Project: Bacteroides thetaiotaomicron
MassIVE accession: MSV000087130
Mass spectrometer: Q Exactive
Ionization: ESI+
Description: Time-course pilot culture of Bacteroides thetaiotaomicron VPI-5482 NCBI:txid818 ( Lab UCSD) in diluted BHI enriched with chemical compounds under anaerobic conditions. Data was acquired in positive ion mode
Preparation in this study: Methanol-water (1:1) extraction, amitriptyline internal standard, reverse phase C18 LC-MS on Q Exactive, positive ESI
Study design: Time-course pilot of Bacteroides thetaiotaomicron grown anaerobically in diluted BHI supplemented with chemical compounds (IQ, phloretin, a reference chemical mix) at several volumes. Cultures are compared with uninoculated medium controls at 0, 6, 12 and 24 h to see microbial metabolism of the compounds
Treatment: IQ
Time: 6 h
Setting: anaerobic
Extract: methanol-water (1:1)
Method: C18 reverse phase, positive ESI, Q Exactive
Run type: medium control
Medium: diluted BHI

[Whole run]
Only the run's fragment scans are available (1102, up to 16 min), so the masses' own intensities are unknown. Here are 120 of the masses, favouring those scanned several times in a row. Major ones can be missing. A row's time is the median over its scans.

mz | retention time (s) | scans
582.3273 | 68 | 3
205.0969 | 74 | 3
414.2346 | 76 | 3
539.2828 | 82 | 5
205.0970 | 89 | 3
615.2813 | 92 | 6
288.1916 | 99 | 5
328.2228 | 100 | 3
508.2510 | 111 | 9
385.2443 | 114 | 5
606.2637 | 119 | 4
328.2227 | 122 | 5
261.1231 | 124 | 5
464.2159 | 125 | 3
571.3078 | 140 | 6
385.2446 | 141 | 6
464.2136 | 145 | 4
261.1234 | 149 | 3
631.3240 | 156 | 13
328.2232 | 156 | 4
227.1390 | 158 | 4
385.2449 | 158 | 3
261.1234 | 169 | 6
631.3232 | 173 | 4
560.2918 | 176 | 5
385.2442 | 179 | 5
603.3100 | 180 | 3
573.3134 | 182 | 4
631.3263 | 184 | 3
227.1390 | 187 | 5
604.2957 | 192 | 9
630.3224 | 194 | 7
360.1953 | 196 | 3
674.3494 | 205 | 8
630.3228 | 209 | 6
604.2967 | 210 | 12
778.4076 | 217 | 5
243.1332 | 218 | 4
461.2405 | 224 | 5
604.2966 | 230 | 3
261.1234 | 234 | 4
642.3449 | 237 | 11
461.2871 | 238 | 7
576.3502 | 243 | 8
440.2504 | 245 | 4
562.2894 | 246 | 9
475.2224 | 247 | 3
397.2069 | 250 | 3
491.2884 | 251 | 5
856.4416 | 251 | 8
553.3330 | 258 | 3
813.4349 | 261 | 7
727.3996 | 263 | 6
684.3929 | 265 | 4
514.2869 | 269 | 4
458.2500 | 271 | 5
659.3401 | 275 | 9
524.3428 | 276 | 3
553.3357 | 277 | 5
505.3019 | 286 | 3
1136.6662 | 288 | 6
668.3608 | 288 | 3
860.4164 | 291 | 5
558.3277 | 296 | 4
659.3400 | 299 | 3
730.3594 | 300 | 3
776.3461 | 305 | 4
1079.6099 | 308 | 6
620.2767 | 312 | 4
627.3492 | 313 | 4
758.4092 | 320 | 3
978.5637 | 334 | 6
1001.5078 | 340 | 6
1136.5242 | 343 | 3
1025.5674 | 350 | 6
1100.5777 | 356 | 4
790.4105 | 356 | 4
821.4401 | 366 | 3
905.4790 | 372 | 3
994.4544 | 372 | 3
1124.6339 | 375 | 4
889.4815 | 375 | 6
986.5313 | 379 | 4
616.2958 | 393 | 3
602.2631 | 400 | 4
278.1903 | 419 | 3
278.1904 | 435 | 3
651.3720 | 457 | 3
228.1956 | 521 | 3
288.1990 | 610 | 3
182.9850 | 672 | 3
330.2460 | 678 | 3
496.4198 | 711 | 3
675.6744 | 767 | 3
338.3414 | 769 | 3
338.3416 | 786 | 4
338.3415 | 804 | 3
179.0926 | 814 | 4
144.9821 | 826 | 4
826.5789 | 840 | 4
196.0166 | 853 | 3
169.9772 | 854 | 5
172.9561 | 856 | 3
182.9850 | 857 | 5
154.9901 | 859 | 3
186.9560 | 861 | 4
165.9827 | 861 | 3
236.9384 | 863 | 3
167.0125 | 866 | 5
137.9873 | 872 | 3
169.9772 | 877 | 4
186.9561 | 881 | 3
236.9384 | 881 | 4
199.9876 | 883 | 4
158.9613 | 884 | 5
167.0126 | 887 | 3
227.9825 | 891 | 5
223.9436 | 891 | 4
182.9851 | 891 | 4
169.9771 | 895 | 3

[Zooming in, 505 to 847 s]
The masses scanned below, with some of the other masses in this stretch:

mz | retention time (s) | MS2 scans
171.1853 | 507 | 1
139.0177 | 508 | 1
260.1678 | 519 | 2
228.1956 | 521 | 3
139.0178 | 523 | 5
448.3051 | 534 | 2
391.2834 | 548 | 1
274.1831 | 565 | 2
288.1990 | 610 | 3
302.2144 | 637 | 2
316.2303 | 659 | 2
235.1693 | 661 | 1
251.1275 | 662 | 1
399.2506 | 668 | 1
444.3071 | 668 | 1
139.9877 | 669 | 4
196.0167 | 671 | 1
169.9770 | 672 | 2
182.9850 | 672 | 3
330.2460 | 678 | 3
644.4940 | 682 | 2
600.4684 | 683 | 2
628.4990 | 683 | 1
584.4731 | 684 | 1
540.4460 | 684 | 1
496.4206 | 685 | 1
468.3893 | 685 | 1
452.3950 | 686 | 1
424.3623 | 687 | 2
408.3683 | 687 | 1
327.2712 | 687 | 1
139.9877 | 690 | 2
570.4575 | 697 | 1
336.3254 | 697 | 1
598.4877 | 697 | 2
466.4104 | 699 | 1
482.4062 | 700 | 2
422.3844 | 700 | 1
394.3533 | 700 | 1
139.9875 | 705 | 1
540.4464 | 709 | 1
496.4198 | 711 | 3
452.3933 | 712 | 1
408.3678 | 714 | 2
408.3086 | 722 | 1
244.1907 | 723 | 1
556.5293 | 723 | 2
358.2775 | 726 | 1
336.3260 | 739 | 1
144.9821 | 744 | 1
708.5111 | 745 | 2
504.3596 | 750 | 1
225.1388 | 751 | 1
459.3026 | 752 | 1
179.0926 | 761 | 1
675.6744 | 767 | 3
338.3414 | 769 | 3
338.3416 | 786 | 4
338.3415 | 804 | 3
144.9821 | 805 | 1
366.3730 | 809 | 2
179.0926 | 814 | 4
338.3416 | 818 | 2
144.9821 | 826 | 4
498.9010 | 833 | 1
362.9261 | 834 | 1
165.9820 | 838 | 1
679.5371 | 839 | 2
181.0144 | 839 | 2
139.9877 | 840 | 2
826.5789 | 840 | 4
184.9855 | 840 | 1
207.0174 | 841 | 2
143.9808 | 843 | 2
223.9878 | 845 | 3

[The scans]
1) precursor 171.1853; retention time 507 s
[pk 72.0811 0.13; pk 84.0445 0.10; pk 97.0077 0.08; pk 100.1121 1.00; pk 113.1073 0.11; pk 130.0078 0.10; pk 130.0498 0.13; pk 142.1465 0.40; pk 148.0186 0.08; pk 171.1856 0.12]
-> Ion C10H23N2+, likely [M+H]+ of C10H22N2; structure open. (p = 0.73).
Assigned peaks:
- 72.0811: C4H10N+ (C6H13N lost)
- 100.1121: C6H14N+ (C4H9N lost)
- 113.1073: C6H13N2+ (C4H10 lost)
- 171.1856: precursor

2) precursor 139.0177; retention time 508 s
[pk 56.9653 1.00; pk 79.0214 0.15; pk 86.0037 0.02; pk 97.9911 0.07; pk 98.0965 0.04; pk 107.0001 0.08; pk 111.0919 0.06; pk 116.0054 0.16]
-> Likely calcium adduct ion: CaC4H7N2O+. (p = 0.92)

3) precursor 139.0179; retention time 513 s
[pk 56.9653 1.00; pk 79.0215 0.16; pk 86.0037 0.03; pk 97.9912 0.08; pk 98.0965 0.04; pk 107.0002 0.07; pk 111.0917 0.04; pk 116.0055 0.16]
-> Likely calcium adduct ion: CaC4H7N2O+. (p = 0.92)

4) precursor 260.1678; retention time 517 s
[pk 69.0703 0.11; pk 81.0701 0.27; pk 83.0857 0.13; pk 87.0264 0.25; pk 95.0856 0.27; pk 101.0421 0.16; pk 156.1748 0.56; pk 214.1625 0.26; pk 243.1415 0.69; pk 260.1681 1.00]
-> Tentatively 2-nonyl-1,3-thiazolidine-4-carboxylic acid, CCCCCCCCCC1NC(C(=O)O)CS1 (C13H25NO2S, [M+H]+). (p = 0.58). Likely class: Carboxylic acids and derivatives.
Chance of each structure for C13H25NO2S [M+H]+:
- 2-nonyl-1,3-thiazolidine-4-carboxylic acid, CCCCCCCCCC1NC(C(=O)O)CS1: 0.58
- none of these: 0.42
Assigned peaks:
- 69.0703: C5H9+ (C8H17NO2S lost)
- 81.0701: C6H9+ (C7H17NO2S lost)
- 83.0857: C6H11+ (C7H15NO2S lost)
- 87.0264: C4H7S+ (C9H19NO2 lost)
- 95.0856: C7H11+ (C6H15NO2S lost)
- 101.0421: C5H9S+ (C8H17NO2 lost)
- 156.1748: C10H22N+ (C3H4O2S lost)
- 214.1625: C12H24NS+ (CH2O2 lost)
- 243.1415: C13H23O2S+ (NH3 lost)
- 260.1681: precursor

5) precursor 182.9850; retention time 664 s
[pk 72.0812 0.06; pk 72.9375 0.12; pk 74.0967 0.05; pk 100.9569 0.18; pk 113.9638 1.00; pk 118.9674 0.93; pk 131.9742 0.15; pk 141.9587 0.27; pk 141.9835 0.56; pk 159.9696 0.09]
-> Reads as inorganic or metal-containing ion. (p = 0.80)

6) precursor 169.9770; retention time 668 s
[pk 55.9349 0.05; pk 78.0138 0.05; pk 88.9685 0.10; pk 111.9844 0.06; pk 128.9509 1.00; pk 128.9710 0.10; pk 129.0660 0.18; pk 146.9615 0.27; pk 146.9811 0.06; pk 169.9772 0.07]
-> Reads as inorganic or metal-containing ion. (p = 0.80)

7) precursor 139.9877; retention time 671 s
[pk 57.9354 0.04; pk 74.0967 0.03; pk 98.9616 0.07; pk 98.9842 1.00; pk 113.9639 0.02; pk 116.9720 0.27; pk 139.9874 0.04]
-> Reads as inorganic or metal-containing ion. (p = 0.80)

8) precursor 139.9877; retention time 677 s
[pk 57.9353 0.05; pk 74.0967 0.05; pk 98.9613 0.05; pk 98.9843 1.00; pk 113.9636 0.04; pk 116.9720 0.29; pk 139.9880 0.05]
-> Reads as inorganic or metal-containing ion. (p = 0.80)

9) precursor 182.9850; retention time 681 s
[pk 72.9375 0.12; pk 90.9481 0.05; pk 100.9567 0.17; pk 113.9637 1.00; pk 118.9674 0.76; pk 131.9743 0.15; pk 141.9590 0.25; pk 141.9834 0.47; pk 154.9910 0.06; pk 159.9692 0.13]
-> Likely iron adduct ion: FeC5H7N2O2+. (p = 0.93)

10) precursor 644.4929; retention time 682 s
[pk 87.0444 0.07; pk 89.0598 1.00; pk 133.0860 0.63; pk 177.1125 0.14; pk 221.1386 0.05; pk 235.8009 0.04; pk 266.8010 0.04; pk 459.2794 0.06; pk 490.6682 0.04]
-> Ion C32H70NO11+, likely [M+NH4]+ of C32H66O11; structure open. (p = 0.89). Likely class: Organooxygen compounds.
Chance of each structure for C32H66O11 [M+NH4]+:
- CCCCCCCCCCCCOCCOCCOCCOCCOCCOCCOCCOCCOCCOCCO: 0.37
- CC(C)CC(C)CC(CC(C)C)OCCOCCOCCOCCOCCOCCOCCOCCOCCOCCO: 0.06
- CCCCCCCCCCC(C)OCCOCCOCCOCCOCCOCCOCCOCCOCCOCCO (in silico): 0.04
- none of these: 0.53
Assigned peaks:
- 87.0444: C4H7O2+
- 89.0598: C4H9O2+
- 133.0860: C6H13O3+
- 177.1125: C8H17O4+
- 221.1386: C10H21O5+
- 459.2794: C20H43O11+ (C12H27N lost)

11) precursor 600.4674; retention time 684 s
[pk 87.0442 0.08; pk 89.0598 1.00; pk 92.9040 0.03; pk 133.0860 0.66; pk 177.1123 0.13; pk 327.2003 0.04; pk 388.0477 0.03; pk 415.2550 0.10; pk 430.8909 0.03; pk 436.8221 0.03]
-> [M+NH4]+ of C30H62O10; probably Polidocanol, CCCCCCCCCCCCOCCOCCOCCOCCOCCOCCOCCOCCOCCO or a near isomer. (p = 0.85). Likely class: Organooxygen compounds.
Assigned peaks:
- 87.0442: C4H7O2+
- 89.0598: C4H9O2+
- 133.0860: C6H13O3+
- 177.1123: C8H17O4+
- 415.2550: C18H39O10+ (C12H27N lost)

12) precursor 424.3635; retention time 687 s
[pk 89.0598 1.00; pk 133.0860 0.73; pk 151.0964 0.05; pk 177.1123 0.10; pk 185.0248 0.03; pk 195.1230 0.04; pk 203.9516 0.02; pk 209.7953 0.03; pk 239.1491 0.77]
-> [M+NH4]+ of C22H46O6; probably Laureth-5, CCCCCCCCCCCCOCCOCCOCCOCCOCCO or a near isomer. (p = 0.78). Likely class: Organooxygen compounds.
Chance of each structure for C22H46O6 [M+NH4]+:
- Laureth-5, CCCCCCCCCCCCOCCOCCOCCOCCOCCO: 0.49
- CCCCCCCCCCC(C)OCCOCCOCCOCCOCCO: 0.17
- CCCCCCCCCC(CC)OCCOCCOCCOCCOCCO: 0.09
- CCCCCCCC(CCCC)OCCOCCOCCOCCOCCO: 0.04
- none of these: 0.21
Assigned peaks:
- 151.0964: C6H15O4+
- 195.1230: C8H19O5+
- 239.1491: C10H23O6+ (C12H27N lost)

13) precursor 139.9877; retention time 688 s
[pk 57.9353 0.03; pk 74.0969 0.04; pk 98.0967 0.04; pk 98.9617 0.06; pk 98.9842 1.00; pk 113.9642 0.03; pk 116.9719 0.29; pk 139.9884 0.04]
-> Reads as inorganic or metal-containing ion. (p = 0.80)

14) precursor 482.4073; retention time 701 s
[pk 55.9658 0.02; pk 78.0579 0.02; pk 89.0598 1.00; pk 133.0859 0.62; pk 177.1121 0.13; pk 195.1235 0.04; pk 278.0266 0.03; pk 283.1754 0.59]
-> [M+NH4]+ of C25H52O7; a weak lead is CCCCCCCCCCCCCOCCOCCOCCOCCOCCOCCO or something close to it. (p = 0.50). Likely class: Organooxygen compounds.
Assigned peaks:
- 195.1235: C8H19O5+
- 283.1754: C12H27O7+ (C13H29N lost)

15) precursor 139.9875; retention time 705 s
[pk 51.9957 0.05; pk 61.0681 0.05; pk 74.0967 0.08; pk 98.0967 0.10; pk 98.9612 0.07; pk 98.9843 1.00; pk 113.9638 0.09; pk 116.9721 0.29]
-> Reads as inorganic or metal-containing ion. (p = 0.80)

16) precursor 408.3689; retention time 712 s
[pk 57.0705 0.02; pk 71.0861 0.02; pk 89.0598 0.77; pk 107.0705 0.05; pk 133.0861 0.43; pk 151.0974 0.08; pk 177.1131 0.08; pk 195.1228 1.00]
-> [M+NH4]+ of C22H46O5; a weak lead is 2-[2-[2-(2-tetradecoxyethoxy)ethoxy]ethoxy]ethanol, CCCCCCCCCCCCCCOCCOCCOCCOCCO or something close to it. (p = 0.64). Likely class: Organooxygen compounds.
Assigned peaks:
- 107.0705: C4H11O3+
- 151.0974: C6H15O4+
- 195.1228: C8H19O5+

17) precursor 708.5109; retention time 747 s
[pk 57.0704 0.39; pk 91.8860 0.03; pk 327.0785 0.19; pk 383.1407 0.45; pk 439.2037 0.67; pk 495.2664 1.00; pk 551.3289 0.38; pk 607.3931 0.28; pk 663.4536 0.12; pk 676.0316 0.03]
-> Mass differences fit C2H7N to 663.4536. Fragments with one fitting formula: 57.0704 C4H9+. Tentative formulas, best first: C44H71NO4P+, score 0.11. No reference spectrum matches.

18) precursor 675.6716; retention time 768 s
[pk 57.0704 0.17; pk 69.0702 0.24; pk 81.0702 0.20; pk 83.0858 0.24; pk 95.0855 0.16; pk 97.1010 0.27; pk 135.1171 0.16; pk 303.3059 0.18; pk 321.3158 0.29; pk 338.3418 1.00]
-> Tentative composition C44H87N2O2+. This scan alone may not settle the call. (p = 0.88).
Assigned peaks:
- 57.0704: C4H9+
- 69.0702: C5H9+
- 81.0702: C6H9+
- 83.0858: C6H11+
- 95.0855: C7H11+
- 97.1010: C7H13+
- 135.1171: C10H15+
- 303.3059: C22H39+
- 321.3158: C22H41O+
- 338.3418: C22H44NO+

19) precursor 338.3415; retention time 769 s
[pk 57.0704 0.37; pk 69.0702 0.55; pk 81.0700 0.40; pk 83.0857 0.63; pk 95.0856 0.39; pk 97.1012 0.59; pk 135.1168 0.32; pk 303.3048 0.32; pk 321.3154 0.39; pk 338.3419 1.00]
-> C22H43NO, seen as [M+H]+: FA 22:1 amide. (fatty acid amide).
Assigned peaks:
- 57.0704: C4H9+
- 69.0702: C5H9+
- 81.0700: C6H9+
- 83.0857: C6H11+
- 95.0856: C7H11+
- 97.1012: C7H13+
- 135.1168: C10H15+
- 303.3048: C22H39+ (H2O + NH3 lost)
- 321.3154: C22H41O+ (NH3 lost)
- 338.3419: precursor

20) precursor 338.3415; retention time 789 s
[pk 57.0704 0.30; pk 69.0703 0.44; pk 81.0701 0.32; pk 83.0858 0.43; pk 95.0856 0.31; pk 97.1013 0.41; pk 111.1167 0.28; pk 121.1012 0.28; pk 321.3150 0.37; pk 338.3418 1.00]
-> Ion C22H44NO+, likely [M+H]+ of C22H43NO; structure open. (p = 0.94). Likely class: Fatty Acyls.
Assigned peaks:
- 57.0704: C4H9+
- 69.0703: C5H9+
- 81.0701: C6H9+
- 83.0858: C6H11+
- 95.0856: C7H11+
- 97.1013: C7H13+
- 111.1167: C8H15+
- 121.1012: C9H13+
- 321.3150: C22H41O+ (NH3 lost)
- 338.3418: precursor

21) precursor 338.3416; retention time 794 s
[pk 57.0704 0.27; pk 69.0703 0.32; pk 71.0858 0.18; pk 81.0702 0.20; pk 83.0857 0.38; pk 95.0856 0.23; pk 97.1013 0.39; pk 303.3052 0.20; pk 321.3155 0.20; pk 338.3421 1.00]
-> Ion C22H44NO+, likely [M+H]+ of C22H43NO; structure open. (p = 0.93). Likely class: Fatty Acyls.
Assigned peaks:
- 57.0704: C4H9+
- 69.0703: C5H9+
- 71.0858: C5H11+
- 81.0702: C6H9+
- 83.0857: C6H11+
- 95.0856: C7H11+
- 97.1013: C7H13+
- 303.3052: C22H39+ (H2O + NH3 lost)
- 321.3155: C22H41O+ (NH3 lost)
- 338.3421: precursor

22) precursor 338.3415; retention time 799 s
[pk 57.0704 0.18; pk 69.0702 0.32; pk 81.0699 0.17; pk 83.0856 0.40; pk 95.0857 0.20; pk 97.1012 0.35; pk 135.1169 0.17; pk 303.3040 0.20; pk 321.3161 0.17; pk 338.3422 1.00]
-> Ion C22H44NO+, likely [M+H]+ of C22H43NO; structure open. (p = 0.94). Likely class: Fatty Acyls.
Assigned peaks:
- 57.0704: C4H9+
- 69.0702: C5H9+
- 81.0699: C6H9+
- 83.0856: C6H11+
- 95.0857: C7H11+
- 97.1012: C7H13+
- 135.1169: C10H15+
- 303.3040: C22H39+ (H2O + NH3 lost)
- 321.3161: C22H41O+ (NH3 lost)
- 338.3422: precursor

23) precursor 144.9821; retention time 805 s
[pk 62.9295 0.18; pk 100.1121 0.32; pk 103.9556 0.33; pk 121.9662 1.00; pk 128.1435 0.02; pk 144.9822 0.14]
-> Reads as inorganic or metal-containing ion. (p = 0.80)

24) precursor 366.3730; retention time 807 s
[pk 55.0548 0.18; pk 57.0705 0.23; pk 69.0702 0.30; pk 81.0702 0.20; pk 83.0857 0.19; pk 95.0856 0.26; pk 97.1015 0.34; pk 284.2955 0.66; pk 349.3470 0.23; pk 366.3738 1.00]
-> A weak lead: FA 24:1 amide, C24H47NO, [M+H]+. (p = 0.54).
Assigned peaks:
- 55.0548: C4H7+
- 57.0705: C4H9+
- 69.0702: C5H9+
- 81.0702: C6H9+
- 83.0857: C6H11+
- 95.0856: C7H11+
- 97.1015: C7H13+
- 284.2955: C18H38NO+ (C6H10 lost)
- 349.3470: C24H45O+ (NH3 lost)
- 366.3738: precursor

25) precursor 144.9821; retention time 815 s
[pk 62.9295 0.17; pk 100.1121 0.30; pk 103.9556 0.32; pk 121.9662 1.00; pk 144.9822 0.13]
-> Reads as inorganic or metal-containing ion. (p = 0.80)

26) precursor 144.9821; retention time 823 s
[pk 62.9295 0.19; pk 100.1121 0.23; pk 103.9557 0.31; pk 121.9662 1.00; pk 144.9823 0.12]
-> Reads as inorganic or metal-containing ion. (p = 0.80)

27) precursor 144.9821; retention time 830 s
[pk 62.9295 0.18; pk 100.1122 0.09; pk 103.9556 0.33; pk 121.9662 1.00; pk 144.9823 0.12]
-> Reads as inorganic or metal-containing ion. (p = 0.80)

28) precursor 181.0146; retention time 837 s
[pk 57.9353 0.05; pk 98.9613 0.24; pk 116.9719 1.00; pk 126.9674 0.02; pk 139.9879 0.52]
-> Reads as inorganic or metal-containing ion. (p = 0.80)

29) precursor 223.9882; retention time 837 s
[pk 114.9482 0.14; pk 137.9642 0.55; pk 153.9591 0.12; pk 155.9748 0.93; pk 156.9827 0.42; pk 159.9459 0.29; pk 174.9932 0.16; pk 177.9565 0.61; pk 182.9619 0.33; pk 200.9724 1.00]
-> Reads as inorganic or metal-containing ion. (p = 0.80)

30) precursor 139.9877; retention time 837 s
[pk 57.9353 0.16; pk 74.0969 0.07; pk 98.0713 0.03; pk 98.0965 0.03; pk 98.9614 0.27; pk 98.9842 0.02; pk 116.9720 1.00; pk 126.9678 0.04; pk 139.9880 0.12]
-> Likely nickel adduct ion: NiC4H6N2+. (p = 0.60)

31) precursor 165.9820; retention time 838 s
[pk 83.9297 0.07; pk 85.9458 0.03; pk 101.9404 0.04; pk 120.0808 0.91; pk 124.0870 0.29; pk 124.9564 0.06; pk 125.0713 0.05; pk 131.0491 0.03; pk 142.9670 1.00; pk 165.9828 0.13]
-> Likely iron adduct ion: FeC5H6N2O+. (p = 0.91)

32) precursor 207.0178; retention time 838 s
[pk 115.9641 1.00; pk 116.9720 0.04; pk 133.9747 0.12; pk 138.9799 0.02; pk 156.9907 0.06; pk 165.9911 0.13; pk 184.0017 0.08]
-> Reads as inorganic or metal-containing ion. (p = 0.80)

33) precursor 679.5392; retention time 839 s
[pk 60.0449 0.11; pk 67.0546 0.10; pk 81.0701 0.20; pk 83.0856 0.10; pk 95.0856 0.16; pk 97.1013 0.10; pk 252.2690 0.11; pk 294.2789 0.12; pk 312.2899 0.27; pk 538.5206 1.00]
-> A weak lead: PE-Cer 34:0;O3, C36H75N2O7P, [M+H]+. (p = 0.51).
Assigned peaks:
- 60.0449: C2H6NO+
- 67.0546: C5H7+
- 81.0701: C6H9+
- 83.0856: C6H11+
- 95.0856: C7H11+
- 97.1013: C7H13+
- 252.2690: C17H34N+
- 294.2789: C19H36NO+
- 312.2899: C19H38NO2+
- 538.5206: C34H68NO3+ (C2H8NO4P lost)

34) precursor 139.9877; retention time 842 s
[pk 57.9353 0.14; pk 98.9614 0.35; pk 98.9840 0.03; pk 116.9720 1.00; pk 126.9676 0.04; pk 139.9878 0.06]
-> Reads as inorganic or metal-containing ion. (p = 0.80)

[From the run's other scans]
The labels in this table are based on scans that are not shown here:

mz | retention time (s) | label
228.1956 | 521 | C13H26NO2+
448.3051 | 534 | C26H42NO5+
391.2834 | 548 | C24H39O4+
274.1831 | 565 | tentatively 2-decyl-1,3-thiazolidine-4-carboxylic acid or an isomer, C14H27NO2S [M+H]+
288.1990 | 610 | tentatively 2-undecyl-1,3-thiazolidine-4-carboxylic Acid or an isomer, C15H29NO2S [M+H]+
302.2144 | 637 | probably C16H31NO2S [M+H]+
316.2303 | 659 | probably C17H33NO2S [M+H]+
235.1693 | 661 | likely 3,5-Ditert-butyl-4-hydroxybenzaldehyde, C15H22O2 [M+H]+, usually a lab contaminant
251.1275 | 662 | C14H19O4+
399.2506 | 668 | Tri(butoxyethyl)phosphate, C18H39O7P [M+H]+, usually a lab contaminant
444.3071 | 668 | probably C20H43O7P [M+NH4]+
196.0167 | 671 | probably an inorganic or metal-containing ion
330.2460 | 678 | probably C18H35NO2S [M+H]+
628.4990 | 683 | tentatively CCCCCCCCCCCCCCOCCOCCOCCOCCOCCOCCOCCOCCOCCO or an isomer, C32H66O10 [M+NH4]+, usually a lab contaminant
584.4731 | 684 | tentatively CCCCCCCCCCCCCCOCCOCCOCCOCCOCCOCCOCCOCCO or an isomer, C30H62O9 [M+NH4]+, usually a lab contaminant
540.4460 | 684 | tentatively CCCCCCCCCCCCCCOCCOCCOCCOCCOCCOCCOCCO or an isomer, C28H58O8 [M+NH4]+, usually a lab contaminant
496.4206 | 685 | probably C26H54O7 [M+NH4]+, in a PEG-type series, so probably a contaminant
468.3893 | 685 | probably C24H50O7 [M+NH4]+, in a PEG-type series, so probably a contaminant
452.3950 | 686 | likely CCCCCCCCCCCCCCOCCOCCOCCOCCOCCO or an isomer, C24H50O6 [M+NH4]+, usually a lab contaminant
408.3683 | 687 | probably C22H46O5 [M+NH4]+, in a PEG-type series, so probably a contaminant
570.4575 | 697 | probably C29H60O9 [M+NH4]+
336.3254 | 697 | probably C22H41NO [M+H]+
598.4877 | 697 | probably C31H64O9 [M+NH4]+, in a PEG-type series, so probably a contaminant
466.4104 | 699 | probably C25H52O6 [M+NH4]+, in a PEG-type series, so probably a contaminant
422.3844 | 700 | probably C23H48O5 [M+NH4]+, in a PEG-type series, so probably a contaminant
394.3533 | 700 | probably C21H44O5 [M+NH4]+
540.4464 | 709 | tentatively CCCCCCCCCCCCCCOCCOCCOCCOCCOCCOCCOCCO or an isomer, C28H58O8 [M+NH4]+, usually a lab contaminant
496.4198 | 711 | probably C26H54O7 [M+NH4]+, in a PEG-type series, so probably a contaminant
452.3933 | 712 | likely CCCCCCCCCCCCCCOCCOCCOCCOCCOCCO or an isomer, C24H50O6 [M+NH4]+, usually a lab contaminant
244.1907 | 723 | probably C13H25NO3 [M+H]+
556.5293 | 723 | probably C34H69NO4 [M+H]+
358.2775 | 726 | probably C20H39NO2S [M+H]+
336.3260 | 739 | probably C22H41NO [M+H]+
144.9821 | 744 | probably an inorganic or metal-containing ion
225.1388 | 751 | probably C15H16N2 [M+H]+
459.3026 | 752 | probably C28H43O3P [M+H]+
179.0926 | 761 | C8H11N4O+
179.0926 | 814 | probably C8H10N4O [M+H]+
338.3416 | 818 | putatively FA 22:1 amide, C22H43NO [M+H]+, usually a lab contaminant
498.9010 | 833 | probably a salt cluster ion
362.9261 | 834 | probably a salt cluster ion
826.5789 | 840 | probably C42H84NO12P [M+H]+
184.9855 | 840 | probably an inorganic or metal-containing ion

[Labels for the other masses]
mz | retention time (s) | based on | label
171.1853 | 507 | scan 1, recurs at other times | probably C10H22N2 [M+H]+ (perhaps background, or a peak's tail)
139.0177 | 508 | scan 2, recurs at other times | probably a calcium adduct ion (perhaps background, or a peak's tail)
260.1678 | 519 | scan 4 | tentatively 2-nonyl-1,3-thiazolidine-4-carboxylic acid, C13H25NO2S [M+H]+
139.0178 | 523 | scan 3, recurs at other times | probably a calcium adduct ion (perhaps background, or a peak's tail)
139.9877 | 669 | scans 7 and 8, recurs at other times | probably an inorganic or metal-containing ion (perhaps background, or a peak's tail)
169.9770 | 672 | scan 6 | probably an inorganic or metal-containing ion
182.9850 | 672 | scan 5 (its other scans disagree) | probably an inorganic or metal-containing ion
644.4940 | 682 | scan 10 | probably C32H66O11 [M+NH4]+, in a PEG-type series, so probably a contaminant
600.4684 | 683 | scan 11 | likely Polidocanol or an isomer, C30H62O10 [M+NH4]+, usually a lab contaminant
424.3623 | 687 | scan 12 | likely Laureth-5 or an isomer, C22H46O6 [M+NH4]+, usually a lab contaminant
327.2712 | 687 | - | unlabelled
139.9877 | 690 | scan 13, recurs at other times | probably an inorganic or metal-containing ion (perhaps background, or a peak's tail)
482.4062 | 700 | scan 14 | tentatively CCCCCCCCCCCCCOCCOCCOCCOCCOCCOCCO or an isomer, C25H52O7 [M+NH4]+, usually a lab contaminant
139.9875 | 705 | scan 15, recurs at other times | probably an inorganic or metal-containing ion (perhaps background, or a peak's tail)
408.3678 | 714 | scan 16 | tentatively 2-[2-[2-(2-tetradecoxyethoxy)ethoxy]ethoxy]ethanol or an isomer, C22H46O5 [M+NH4]+, usually a lab contaminant
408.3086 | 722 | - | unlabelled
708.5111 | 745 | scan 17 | unlabelled
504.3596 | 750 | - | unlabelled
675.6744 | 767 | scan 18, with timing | probably [2M+H]+ of the molecule that gives 338.3414 (putatively FA 22:1 amide), usually a lab contaminant
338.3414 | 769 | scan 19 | putatively FA 22:1 amide, C22H43NO [M+H]+, usually a lab contaminant
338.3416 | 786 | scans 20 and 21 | probably C22H43NO [M+H]+
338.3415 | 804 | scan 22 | probably C22H43NO [M+H]+
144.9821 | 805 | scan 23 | probably an inorganic or metal-containing ion
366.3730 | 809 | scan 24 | tentatively FA 24:1 amide, C24H47NO [M+H]+, usually a lab contaminant
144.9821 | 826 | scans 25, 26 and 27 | probably an inorganic or metal-containing ion
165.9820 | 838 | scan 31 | probably an iron adduct ion
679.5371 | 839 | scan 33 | tentatively PE-Cer 34:0;O3, C36H75N2O7P [M+H]+
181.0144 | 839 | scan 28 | probably an inorganic or metal-containing ion
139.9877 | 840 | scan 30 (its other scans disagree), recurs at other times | probably a nickel adduct ion (perhaps background, or a peak's tail)
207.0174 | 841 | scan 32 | probably an inorganic or metal-containing ion
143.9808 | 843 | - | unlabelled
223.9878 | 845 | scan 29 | probably an inorganic or metal-containing ion

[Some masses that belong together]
- At 769 s, 2 masses probably come from one molecule, putatively FA 22:1 amide (C22H43NO), usually a lab contaminant: 338.3414 [M+H]+ and 675.6744 [2M+H]+.